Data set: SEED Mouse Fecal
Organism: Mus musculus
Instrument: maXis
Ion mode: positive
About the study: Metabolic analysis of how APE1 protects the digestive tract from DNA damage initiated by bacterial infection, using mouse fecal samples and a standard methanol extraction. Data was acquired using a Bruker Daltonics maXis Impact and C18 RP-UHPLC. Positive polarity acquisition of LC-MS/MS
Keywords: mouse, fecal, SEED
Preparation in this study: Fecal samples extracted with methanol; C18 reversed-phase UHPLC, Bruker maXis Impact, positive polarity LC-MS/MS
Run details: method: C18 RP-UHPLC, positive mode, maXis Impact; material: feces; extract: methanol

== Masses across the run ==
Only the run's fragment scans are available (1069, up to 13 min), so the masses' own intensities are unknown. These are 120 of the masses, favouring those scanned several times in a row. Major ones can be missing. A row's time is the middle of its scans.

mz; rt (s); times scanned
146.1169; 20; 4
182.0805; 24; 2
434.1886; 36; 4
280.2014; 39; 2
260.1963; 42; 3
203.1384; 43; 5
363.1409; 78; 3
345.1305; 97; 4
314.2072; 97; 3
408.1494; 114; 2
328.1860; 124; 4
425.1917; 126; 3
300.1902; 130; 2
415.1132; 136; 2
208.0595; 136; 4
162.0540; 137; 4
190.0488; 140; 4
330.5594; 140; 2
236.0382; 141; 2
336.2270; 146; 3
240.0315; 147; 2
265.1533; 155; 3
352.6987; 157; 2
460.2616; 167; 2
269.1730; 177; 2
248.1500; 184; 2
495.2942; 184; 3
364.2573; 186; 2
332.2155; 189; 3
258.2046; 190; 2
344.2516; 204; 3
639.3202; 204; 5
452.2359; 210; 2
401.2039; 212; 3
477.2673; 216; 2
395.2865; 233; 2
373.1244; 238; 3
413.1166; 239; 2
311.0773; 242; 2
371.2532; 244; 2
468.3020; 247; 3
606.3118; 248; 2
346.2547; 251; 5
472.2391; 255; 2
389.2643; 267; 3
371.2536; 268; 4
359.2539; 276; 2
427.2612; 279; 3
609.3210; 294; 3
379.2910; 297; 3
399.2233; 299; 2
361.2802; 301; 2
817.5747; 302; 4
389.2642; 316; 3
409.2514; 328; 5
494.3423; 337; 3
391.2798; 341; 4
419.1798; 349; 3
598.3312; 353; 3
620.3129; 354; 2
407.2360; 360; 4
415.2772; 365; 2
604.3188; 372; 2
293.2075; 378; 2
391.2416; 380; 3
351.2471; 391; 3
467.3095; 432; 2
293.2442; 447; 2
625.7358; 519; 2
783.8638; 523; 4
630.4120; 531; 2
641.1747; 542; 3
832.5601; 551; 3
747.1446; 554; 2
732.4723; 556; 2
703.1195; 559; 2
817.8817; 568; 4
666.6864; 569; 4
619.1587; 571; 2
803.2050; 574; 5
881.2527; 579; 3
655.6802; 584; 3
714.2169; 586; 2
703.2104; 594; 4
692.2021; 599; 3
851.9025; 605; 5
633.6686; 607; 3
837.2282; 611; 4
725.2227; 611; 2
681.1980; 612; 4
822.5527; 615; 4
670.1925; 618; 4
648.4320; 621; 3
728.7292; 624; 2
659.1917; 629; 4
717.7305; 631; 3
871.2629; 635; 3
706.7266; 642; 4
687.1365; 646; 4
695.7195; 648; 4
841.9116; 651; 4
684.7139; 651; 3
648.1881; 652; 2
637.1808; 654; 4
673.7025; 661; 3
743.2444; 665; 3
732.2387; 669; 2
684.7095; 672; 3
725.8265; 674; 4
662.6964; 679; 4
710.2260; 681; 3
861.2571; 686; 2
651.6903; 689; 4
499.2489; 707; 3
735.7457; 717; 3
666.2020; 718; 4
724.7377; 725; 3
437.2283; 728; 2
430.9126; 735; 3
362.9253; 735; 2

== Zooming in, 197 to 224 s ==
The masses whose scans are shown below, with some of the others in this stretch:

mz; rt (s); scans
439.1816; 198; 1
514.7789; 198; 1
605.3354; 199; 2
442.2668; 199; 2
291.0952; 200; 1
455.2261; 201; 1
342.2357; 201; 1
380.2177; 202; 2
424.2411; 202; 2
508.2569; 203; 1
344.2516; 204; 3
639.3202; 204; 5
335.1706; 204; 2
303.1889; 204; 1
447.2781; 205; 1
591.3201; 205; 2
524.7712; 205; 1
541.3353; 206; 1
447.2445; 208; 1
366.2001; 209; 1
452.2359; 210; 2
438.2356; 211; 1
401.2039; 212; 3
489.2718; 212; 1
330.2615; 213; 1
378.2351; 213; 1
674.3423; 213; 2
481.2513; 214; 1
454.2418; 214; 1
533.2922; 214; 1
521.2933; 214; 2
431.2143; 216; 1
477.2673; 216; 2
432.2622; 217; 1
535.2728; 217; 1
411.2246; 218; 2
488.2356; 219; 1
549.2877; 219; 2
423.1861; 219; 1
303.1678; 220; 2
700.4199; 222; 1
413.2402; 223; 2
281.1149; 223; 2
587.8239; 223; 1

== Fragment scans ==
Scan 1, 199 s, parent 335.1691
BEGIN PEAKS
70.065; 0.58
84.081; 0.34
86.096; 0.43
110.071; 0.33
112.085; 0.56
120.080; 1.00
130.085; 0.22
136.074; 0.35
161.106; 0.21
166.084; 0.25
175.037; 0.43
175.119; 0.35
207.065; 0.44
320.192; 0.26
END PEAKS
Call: Ion C16H23N4O4+, likely [M+H]+ of C16H22N4O4; structure open. This scan alone may not settle the call.
Candidates for C16H22N4O4 [M+H]+, with the chance of each: COc1cc(C=CC(=O)NC2CCCN2C(=N)N)cc(OC)c1O (in silico): 0.10; other: 0.90
Assigned peaks: 70.065 = C4H8N+; 84.081 = C5H10N+; 86.096 = C5H12N+; 110.071 = C5H8N3+; 112.085 = C5H10N3+; 120.080 = C8H10N+; 130.085 = C6H12NO2+; 161.106 = C10H13N2+; 175.037 = C10H7O3+; 175.119 = C6H15N4O2+; 207.065 = C11H11O4+

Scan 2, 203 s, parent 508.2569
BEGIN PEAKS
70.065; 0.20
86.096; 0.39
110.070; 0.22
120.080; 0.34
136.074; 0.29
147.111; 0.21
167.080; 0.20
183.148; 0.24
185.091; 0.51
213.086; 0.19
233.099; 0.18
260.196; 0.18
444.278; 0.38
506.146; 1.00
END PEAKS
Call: Small ions: 86.096 C5H12N+, 70.065 C4H8N+. Often a marker: 86.096 (leucine or isoleucine immonium), 70.065 (proline immonium); isomers are possible.

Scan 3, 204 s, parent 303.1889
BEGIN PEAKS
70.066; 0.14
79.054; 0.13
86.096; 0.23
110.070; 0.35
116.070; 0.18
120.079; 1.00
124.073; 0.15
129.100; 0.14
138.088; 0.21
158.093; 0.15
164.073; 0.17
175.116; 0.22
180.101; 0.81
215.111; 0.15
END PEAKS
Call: Small ions: 116.070 C5H10NO2+, 86.096 C5H12N+, 79.054 C6H7+, 70.066 C4H8N+. Often a marker: 86.096 (leucine or isoleucine immonium); isomers are possible.

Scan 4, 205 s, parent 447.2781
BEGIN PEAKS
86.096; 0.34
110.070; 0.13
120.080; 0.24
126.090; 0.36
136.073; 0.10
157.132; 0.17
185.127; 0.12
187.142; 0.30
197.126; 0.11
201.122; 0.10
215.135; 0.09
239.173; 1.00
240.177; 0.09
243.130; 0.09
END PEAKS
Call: Best ion formula, uncertain: C20H39N4O7+. The call may need more than this one scan.
Assigned peaks: 86.096 = C5H12N+; 110.070 = C5H8N3+; 120.080 = C8H10N+; 126.090 = C7H12NO+; 157.132 = C8H17N2O+; 185.127 = C9H17N2O2+; 187.142 = C9H19N2O2+; 197.126 = C10H17N2O2+; 201.122 = C9H17N2O3+; 239.173 = C13H23N2O2+

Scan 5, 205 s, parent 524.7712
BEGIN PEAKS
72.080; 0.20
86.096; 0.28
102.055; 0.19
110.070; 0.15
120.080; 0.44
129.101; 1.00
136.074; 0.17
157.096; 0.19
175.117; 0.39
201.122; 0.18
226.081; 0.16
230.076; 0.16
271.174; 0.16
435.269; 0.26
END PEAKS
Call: Small ions: 102.055 C4H8NO2+, 86.096 C5H12N+, 72.080 C4H10N+. Often a marker: 86.096 (leucine or isoleucine immonium); isomers are possible.

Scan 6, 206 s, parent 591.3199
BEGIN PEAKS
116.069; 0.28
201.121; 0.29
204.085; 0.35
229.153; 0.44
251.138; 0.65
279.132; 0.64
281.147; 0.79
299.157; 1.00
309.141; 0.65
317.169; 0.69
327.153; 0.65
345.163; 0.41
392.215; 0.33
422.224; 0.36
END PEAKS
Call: Ion C26H47N4O11+, likely [M+H]+ of C26H46N4O11; structure open.
Assigned peaks: 116.069 = C5H10NO2+; 201.121 = C9H17N2O3+; 204.085 = C8H14NO5+; 229.153 = C11H21N2O3+; 251.138 = C13H19N2O3+; 279.132 = C14H19N2O4+; 317.169 = C14H25N2O6+

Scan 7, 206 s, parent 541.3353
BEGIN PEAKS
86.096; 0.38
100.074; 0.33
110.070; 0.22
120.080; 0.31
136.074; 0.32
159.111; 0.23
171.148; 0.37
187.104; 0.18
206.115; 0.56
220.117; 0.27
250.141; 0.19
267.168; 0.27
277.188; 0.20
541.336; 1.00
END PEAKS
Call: Small ions: 86.096 C5H12N+. Often a marker: 86.096 (leucine or isoleucine immonium); isomers are possible.

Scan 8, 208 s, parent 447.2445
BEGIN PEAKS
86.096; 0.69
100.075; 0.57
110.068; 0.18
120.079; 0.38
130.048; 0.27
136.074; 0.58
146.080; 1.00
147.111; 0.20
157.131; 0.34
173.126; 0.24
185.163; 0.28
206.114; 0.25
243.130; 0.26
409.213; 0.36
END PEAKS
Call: Small ions: 146.080 C6H12NO3+, 86.096 C5H12N+. Often a marker: 86.096 (leucine or isoleucine immonium); isomers are possible.

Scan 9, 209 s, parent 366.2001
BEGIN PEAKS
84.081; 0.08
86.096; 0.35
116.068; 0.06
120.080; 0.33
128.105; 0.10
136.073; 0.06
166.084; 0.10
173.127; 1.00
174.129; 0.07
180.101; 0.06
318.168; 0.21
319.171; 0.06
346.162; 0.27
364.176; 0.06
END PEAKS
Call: Ion C18H28N3O5+, likely [M+H]+ of C18H27N3O5; structure open. Likely class: Polypeptides.
Candidates for C18H27N3O5 [M+H]+, with the chance of each: Ser-Leu-Phe, CC(C)CC(NC(=O)C(N)CO)C(=O)NC(Cc1ccccc1)C(=O)O: 0.21; Ser-Ile-Phe, CCC(C)C(NC(=O)C(N)CO)C(=O)NC(Cc1ccccc1)C(=O)O: 0.05; Leu-Ser-Phe, CC(C)CC(N)C(=O)NC(CO)C(=O)NC(Cc1ccccc1)C(=O)O: 0.03; other: 0.71
Assigned peaks: 84.081 = C5H10N+; 86.096 = C5H12N+; 116.068 = C5H10NO2+; 120.080 = C8H10N+; 128.105 = C7H14NO+; 136.073 = C8H10NO+; 166.084 = C9H12NO2+; 173.127 = C8H17N2O2+; 180.101 = C10H14NO2+

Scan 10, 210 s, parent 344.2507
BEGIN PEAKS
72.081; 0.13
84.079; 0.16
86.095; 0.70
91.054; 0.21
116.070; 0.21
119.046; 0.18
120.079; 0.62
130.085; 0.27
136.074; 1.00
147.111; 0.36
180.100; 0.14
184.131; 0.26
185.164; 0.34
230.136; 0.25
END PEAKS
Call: Ion C17H34N3O4+, likely [M+H]+ of C17H33N3O4; structure open. This scan alone may not settle the call.
Assigned peaks: 72.081 = C4H10N+; 84.079 = C5H10N+; 86.095 = C5H12N+; 91.054 = C7H7+; 116.070 = C5H10NO2+; 120.079 = C8H10N+; 130.085 = C6H12NO2+; 136.074 = C8H10NO+; 147.111 = C6H15N2O2+; 180.100 = C10H14NO2+; 184.131 = C10H18NO2+; 185.164 = C10H21N2O+; 230.136 = C11H20NO4+

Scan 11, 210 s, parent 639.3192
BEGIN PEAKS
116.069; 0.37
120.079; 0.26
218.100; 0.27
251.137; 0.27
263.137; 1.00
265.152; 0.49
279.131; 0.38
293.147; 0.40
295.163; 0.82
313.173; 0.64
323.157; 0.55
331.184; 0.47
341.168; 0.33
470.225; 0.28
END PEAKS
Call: Best ion formula, uncertain: C30H47N4O11+.
Candidates for C30H46N4O11 [M+H]+, with the chance of each: CC(C)CC(NC(=O)C(NCC(=O)C(O)C(O)C(O)CO)C(C)O)C(=O)NC(Cc1ccccc1)C(=O)N1CCCC1C(=O)O (in silico): 0.14; other: 0.86
Assigned peaks: 116.069 = C5H10NO2+; 120.079 = C8H10N+; 218.100 = C9H16NO5+; 251.137 = C13H19N2O3+; 263.137 = C14H19N2O3+; 265.152 = C14H21N2O3+; 279.131 = C14H19N2O4+; 295.163 = C15H23N2O4+; 313.173 = C15H25N2O5+

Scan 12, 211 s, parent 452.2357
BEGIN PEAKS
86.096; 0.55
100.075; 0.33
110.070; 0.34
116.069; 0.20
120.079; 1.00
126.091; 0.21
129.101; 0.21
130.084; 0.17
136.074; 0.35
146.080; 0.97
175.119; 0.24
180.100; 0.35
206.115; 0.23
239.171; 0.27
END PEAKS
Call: Ion C22H34N3O7+, likely [M+H]+ of C22H33N3O7; structure open. Likely class: Carboxylic acids and derivatives. This scan alone may not settle the call.
Assigned peaks: 86.096 = C5H12N+; 100.075 = C5H10NO+; 110.070 = C5H8N3+; 116.069 = C5H10NO2+; 120.079 = C8H10N+; 126.091 = C7H12NO+; 129.101 = C6H13N2O+; 130.084 = C6H12NO2+; 136.074 = C8H10NO+; 146.080 = C6H12NO3+; 180.100 = C10H14NO2+; 206.115 = C12H16NO2+

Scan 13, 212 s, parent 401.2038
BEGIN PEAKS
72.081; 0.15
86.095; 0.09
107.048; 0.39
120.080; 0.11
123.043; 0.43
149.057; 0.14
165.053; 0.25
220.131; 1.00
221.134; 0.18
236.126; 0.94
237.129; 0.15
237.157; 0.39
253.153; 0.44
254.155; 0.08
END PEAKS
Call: Ion C22H29N2O5+, likely [M+H]+ of C22H28N2O5; structure open. Likely class: Phenols.
Candidates for C22H28N2O5 [M+H]+, with the chance of each: O=C(CCc1ccc(O)cc1)NCCCCNC(=O)CCc1ccc(O)c(O)c1 (in silico): 0.22; other: 0.78
Assigned peaks: 72.081 = C4H10N+; 86.095 = C5H12N+; 107.048 = C7H7O+; 120.080 = C8H10N+; 123.043 = C7H7O2+; 149.057 = C9H9O2+; 165.053 = C9H9O3+; 220.131 = C13H18NO2+; 236.126 = C13H18NO3+; 237.157 = C13H21N2O2+; 253.153 = C13H21N2O3+

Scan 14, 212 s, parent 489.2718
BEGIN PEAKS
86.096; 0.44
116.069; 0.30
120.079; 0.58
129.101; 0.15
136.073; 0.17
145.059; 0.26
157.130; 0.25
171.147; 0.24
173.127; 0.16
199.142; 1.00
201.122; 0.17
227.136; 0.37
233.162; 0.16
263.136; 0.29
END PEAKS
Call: Best ion formula, uncertain: C25H37N4O6+.
Assigned peaks: 86.096 = C5H12N+; 116.069 = C5H10NO2+; 120.079 = C8H10N+; 129.101 = C6H13N2O+; 145.059 = C5H9N2O3+; 171.147 = C9H19N2O+; 173.127 = C8H17N2O2+; 199.142 = C10H19N2O2+; 201.122 = C9H17N2O3+; 227.136 = C11H19N2O3+; 233.162 = C14H21N2O+

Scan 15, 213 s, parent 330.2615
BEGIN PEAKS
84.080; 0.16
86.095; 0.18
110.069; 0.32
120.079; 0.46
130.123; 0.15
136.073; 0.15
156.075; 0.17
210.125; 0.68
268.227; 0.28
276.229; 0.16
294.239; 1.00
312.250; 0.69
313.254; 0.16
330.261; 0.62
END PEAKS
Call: Best ion formula, uncertain: C18H36NO4+.
Assigned peaks: 84.080 = C5H10N+; 86.095 = C5H12N+; 120.079 = C8H10N+; 130.123 = C7H16NO+; 268.227 = C16H30NO2+ (C2H6O2 lost); 276.229 = C18H30NO+ (3 H2O lost); 294.239 = C18H32NO2+ (2 H2O lost); 312.250 = C18H34NO3+ (H2O lost); 330.261 = C18H36NO4+ precursor

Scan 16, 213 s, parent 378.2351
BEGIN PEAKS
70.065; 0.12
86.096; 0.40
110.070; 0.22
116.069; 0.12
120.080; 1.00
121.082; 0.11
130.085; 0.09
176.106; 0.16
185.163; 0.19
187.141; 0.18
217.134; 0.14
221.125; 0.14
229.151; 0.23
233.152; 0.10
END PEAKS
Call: Best ion formula, uncertain: C20H32N3O4+.
Candidates for C20H31N3O4 [M+H]+, with the chance of each: Leu-Val-Phe, CC(C)CC(N)C(=O)NC(C(=O)NC(Cc1ccccc1)C(=O)O)C(C)C: 0.20; Val-Leu-Phe, CC(C)CC(NC(=O)C(N)C(C)C)C(=O)NC(Cc1ccccc1)C(=O)O: 0.03; other: 0.77
Assigned peaks: 70.065 = C4H8N+; 86.096 = C5H12N+; 110.070 = C5H8N3+; 116.069 = C5H10NO2+; 120.080 = C8H10N+; 130.085 = C6H12NO2+; 176.106 = C11H14NO+; 185.163 = C10H21N2O+; 217.134 = C13H17N2O+; 221.125 = C12H17N2O2+; 229.151 = C11H21N2O3+; 233.152 = C15H21O2+

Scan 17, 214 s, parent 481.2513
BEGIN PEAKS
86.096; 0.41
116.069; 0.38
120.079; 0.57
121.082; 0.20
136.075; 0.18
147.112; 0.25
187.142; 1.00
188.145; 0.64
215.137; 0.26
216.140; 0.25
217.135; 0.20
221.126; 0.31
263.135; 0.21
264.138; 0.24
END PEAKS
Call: Small ions: 116.069 C5H10NO2+, 86.096 C5H12N+. Often a marker: 86.096 (leucine or isoleucine immonium); isomers are possible.

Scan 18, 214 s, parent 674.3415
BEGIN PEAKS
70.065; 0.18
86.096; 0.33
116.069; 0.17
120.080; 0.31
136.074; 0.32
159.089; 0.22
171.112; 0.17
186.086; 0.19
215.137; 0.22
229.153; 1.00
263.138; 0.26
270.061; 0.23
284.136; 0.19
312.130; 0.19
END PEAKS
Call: Small ions: 116.069 C5H10NO2+, 86.096 C5H12N+, 70.065 C4H8N+. Often a marker: 86.096 (leucine or isoleucine immonium), 70.065 (proline immonium); isomers are possible.

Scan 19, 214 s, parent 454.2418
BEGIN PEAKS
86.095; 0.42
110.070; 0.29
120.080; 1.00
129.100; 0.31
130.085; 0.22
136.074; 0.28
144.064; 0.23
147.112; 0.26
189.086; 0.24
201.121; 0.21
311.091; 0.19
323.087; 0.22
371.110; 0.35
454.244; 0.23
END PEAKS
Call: Small ions: 86.095 C5H12N+. Often a marker: 86.095 (leucine or isoleucine immonium); isomers are possible.

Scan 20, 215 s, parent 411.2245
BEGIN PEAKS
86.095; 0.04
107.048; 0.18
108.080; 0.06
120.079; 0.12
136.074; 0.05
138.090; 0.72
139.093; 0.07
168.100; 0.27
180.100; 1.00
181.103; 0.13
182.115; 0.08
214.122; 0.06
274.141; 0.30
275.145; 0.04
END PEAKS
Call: Ion C24H31N2O4+, likely [M+H]+ of C24H30N2O4; structure open. This scan alone may not settle the call.
Assigned peaks: 86.095 = C5H12N+; 107.048 = C7H7O+; 108.080 = C7H10N+; 120.079 = C8H10N+; 136.074 = C8H10NO+; 138.090 = C8H12NO+; 168.100 = C9H14NO2+; 180.100 = C10H14NO2+; 182.115 = C10H16NO2+; 214.122 = C14H16NO+; 274.141 = C16H20NO3+

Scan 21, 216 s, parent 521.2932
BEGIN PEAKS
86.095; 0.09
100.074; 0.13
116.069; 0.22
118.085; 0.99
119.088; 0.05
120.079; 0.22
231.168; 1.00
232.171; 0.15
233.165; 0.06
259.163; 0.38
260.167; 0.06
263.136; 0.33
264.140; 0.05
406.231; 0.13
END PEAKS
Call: Ion C26H41N4O7+, likely [M+H]+ of C26H40N4O7; structure open. Likely class: Carboxylic acids and derivatives.
Assigned peaks: 86.095 = C5H12N+; 100.074 = C5H10NO+; 116.069 = C5H10NO2+; 118.085 = C5H12NO2+; 120.079 = C8H10N+; 231.168 = C11H23N2O3+; 233.165 = C14H21N2O+; 259.163 = C12H23N2O4+; 263.136 = C14H19N2O3+; 406.231 = C21H32N3O5+

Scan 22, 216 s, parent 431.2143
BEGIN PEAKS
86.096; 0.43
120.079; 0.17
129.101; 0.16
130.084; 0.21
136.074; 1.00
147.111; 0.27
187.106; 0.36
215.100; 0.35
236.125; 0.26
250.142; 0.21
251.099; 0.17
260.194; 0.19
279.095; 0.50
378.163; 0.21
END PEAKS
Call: Ion C23H31N2O6+, likely [M+H]+ of C23H30N2O6; structure open. This scan alone may not settle the call.
Candidates for C23H30N2O6 [M+H]+, with the chance of each: COc1cc(CCC(=O)NCCCCNC(=O)CCc2ccc(O)c(O)c2)ccc1O (in silico): 0.16; other: 0.84
Assigned peaks: 86.096 = C5H12N+; 120.079 = C8H10N+; 129.101 = C6H13N2O+; 130.084 = C6H12NO2+; 136.074 = C8H10NO+; 147.111 = C6H15N2O2+; 187.106 = C8H15N2O3+; 215.100 = C9H15N2O4+; 236.125 = C13H18NO3+; 250.142 = C14H20NO3+; 251.099 = C12H15N2O4+; 279.095 = C13H15N2O5+

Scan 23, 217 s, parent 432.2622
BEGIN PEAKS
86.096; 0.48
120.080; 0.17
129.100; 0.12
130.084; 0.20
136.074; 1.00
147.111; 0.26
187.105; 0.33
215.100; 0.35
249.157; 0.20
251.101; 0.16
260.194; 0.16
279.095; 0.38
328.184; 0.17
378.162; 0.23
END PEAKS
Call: Small ions: 86.096 C5H12N+. Often a marker: 86.096 (leucine or isoleucine immonium); isomers are possible.

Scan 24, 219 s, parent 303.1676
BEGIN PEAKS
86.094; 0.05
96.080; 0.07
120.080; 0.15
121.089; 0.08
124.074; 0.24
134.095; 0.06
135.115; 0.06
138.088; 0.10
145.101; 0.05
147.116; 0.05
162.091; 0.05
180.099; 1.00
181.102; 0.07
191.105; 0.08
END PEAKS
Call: Ion C17H23N2O3+, likely [M+H]+ of C17H22N2O3; structure open. This scan alone may not settle the call.
Assigned peaks: 96.080 = C6H10N+; 120.080 = C8H10N+; 124.074 = C7H10NO+; 134.095 = C9H12N+; 135.115 = C10H15+; 145.101 = C11H13+; 147.116 = C11H15+; 162.091 = C10H12NO+; 180.099 = C10H14NO2+; 191.105 = C12H15O2+

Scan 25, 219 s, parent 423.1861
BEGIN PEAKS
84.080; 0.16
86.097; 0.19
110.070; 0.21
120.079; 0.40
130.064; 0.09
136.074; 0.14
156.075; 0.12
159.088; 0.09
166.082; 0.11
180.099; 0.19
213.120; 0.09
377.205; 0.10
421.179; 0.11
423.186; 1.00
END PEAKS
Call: Ion C22H28N2NaO5+, likely [M+Na]+ of C22H28N2O5; structure open. Likely class: Phenols. This ion alone may not settle the call.
Assigned peaks: 84.080 = C5H10N+; 86.097 = C5H12N+; 130.064 = C9H8N+; 136.074 = C8H10NO+; 159.088 = C8H12N2Na+; 166.082 = C7H13NNaO2+; 180.099 = C8H15NNaO2+

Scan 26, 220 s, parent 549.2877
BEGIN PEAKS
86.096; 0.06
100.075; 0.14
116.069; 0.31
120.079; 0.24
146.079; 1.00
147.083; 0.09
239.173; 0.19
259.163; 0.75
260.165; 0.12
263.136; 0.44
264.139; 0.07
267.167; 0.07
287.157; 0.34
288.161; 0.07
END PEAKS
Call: Best ion formula, uncertain: C27H41N4O8+.
Assigned peaks: 86.096 = C5H12N+; 100.075 = C5H10NO+; 116.069 = C5H10NO2+; 120.079 = C8H10N+; 146.079 = C6H12NO3+; 239.173 = C13H23N2O2+; 259.163 = C12H23N2O4+; 263.136 = C14H19N2O3+

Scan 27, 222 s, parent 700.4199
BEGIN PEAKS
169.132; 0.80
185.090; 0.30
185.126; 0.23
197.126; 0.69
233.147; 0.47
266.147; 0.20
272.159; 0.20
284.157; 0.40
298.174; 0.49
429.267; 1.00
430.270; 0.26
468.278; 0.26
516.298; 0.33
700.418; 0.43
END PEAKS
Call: Best ion formula, uncertain: C32H58N7O10+.
Assigned peaks: 169.132 = C9H17N2O+; 197.126 = C10H17N2O2+; 700.418 = C32H58N7O10+ precursor

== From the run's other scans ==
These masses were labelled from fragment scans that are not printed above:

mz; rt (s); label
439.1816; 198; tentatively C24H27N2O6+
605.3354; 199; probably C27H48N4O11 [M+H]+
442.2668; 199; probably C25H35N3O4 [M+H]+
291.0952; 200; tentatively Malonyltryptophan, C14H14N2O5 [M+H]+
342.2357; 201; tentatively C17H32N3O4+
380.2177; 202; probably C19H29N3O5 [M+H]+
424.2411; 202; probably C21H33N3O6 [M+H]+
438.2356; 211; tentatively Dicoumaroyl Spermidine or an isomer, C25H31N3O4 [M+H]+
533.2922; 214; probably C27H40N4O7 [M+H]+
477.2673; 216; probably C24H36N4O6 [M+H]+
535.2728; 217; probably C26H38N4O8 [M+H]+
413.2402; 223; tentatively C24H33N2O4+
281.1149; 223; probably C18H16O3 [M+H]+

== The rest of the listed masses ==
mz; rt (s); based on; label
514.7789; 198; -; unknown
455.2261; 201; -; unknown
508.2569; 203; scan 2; unknown
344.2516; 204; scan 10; probably C17H33N3O4 [M+H]+
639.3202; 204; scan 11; tentatively C30H47N4O11+
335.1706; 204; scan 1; probably C16H22N4O4 [M+H]+
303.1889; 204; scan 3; unknown
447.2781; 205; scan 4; tentatively C20H39N4O7+
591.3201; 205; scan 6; probably C26H46N4O11 [M+H]+
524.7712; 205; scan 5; unknown
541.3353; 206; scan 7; unknown
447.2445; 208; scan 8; unknown
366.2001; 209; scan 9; probably C18H27N3O5 [M+H]+
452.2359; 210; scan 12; probably C22H33N3O7 [M+H]+
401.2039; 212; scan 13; probably C22H28N2O5 [M+H]+
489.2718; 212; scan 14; tentatively C25H37N4O6+
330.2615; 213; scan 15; tentatively C18H36NO4+
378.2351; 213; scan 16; tentatively C20H32N3O4+
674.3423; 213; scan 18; unknown
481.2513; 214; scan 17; unknown
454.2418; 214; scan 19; unknown
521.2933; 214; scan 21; probably C26H40N4O7 [M+H]+
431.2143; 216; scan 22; probably C23H30N2O6 [M+H]+
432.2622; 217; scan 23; unknown
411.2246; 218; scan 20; probably C24H30N2O4 [M+H]+
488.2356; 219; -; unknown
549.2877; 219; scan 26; tentatively C27H41N4O8+
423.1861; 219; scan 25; probably C22H28N2O5 [M+Na]+
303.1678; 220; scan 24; probably C17H22N2O3 [M+H]+
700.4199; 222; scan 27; tentatively C32H58N7O10+
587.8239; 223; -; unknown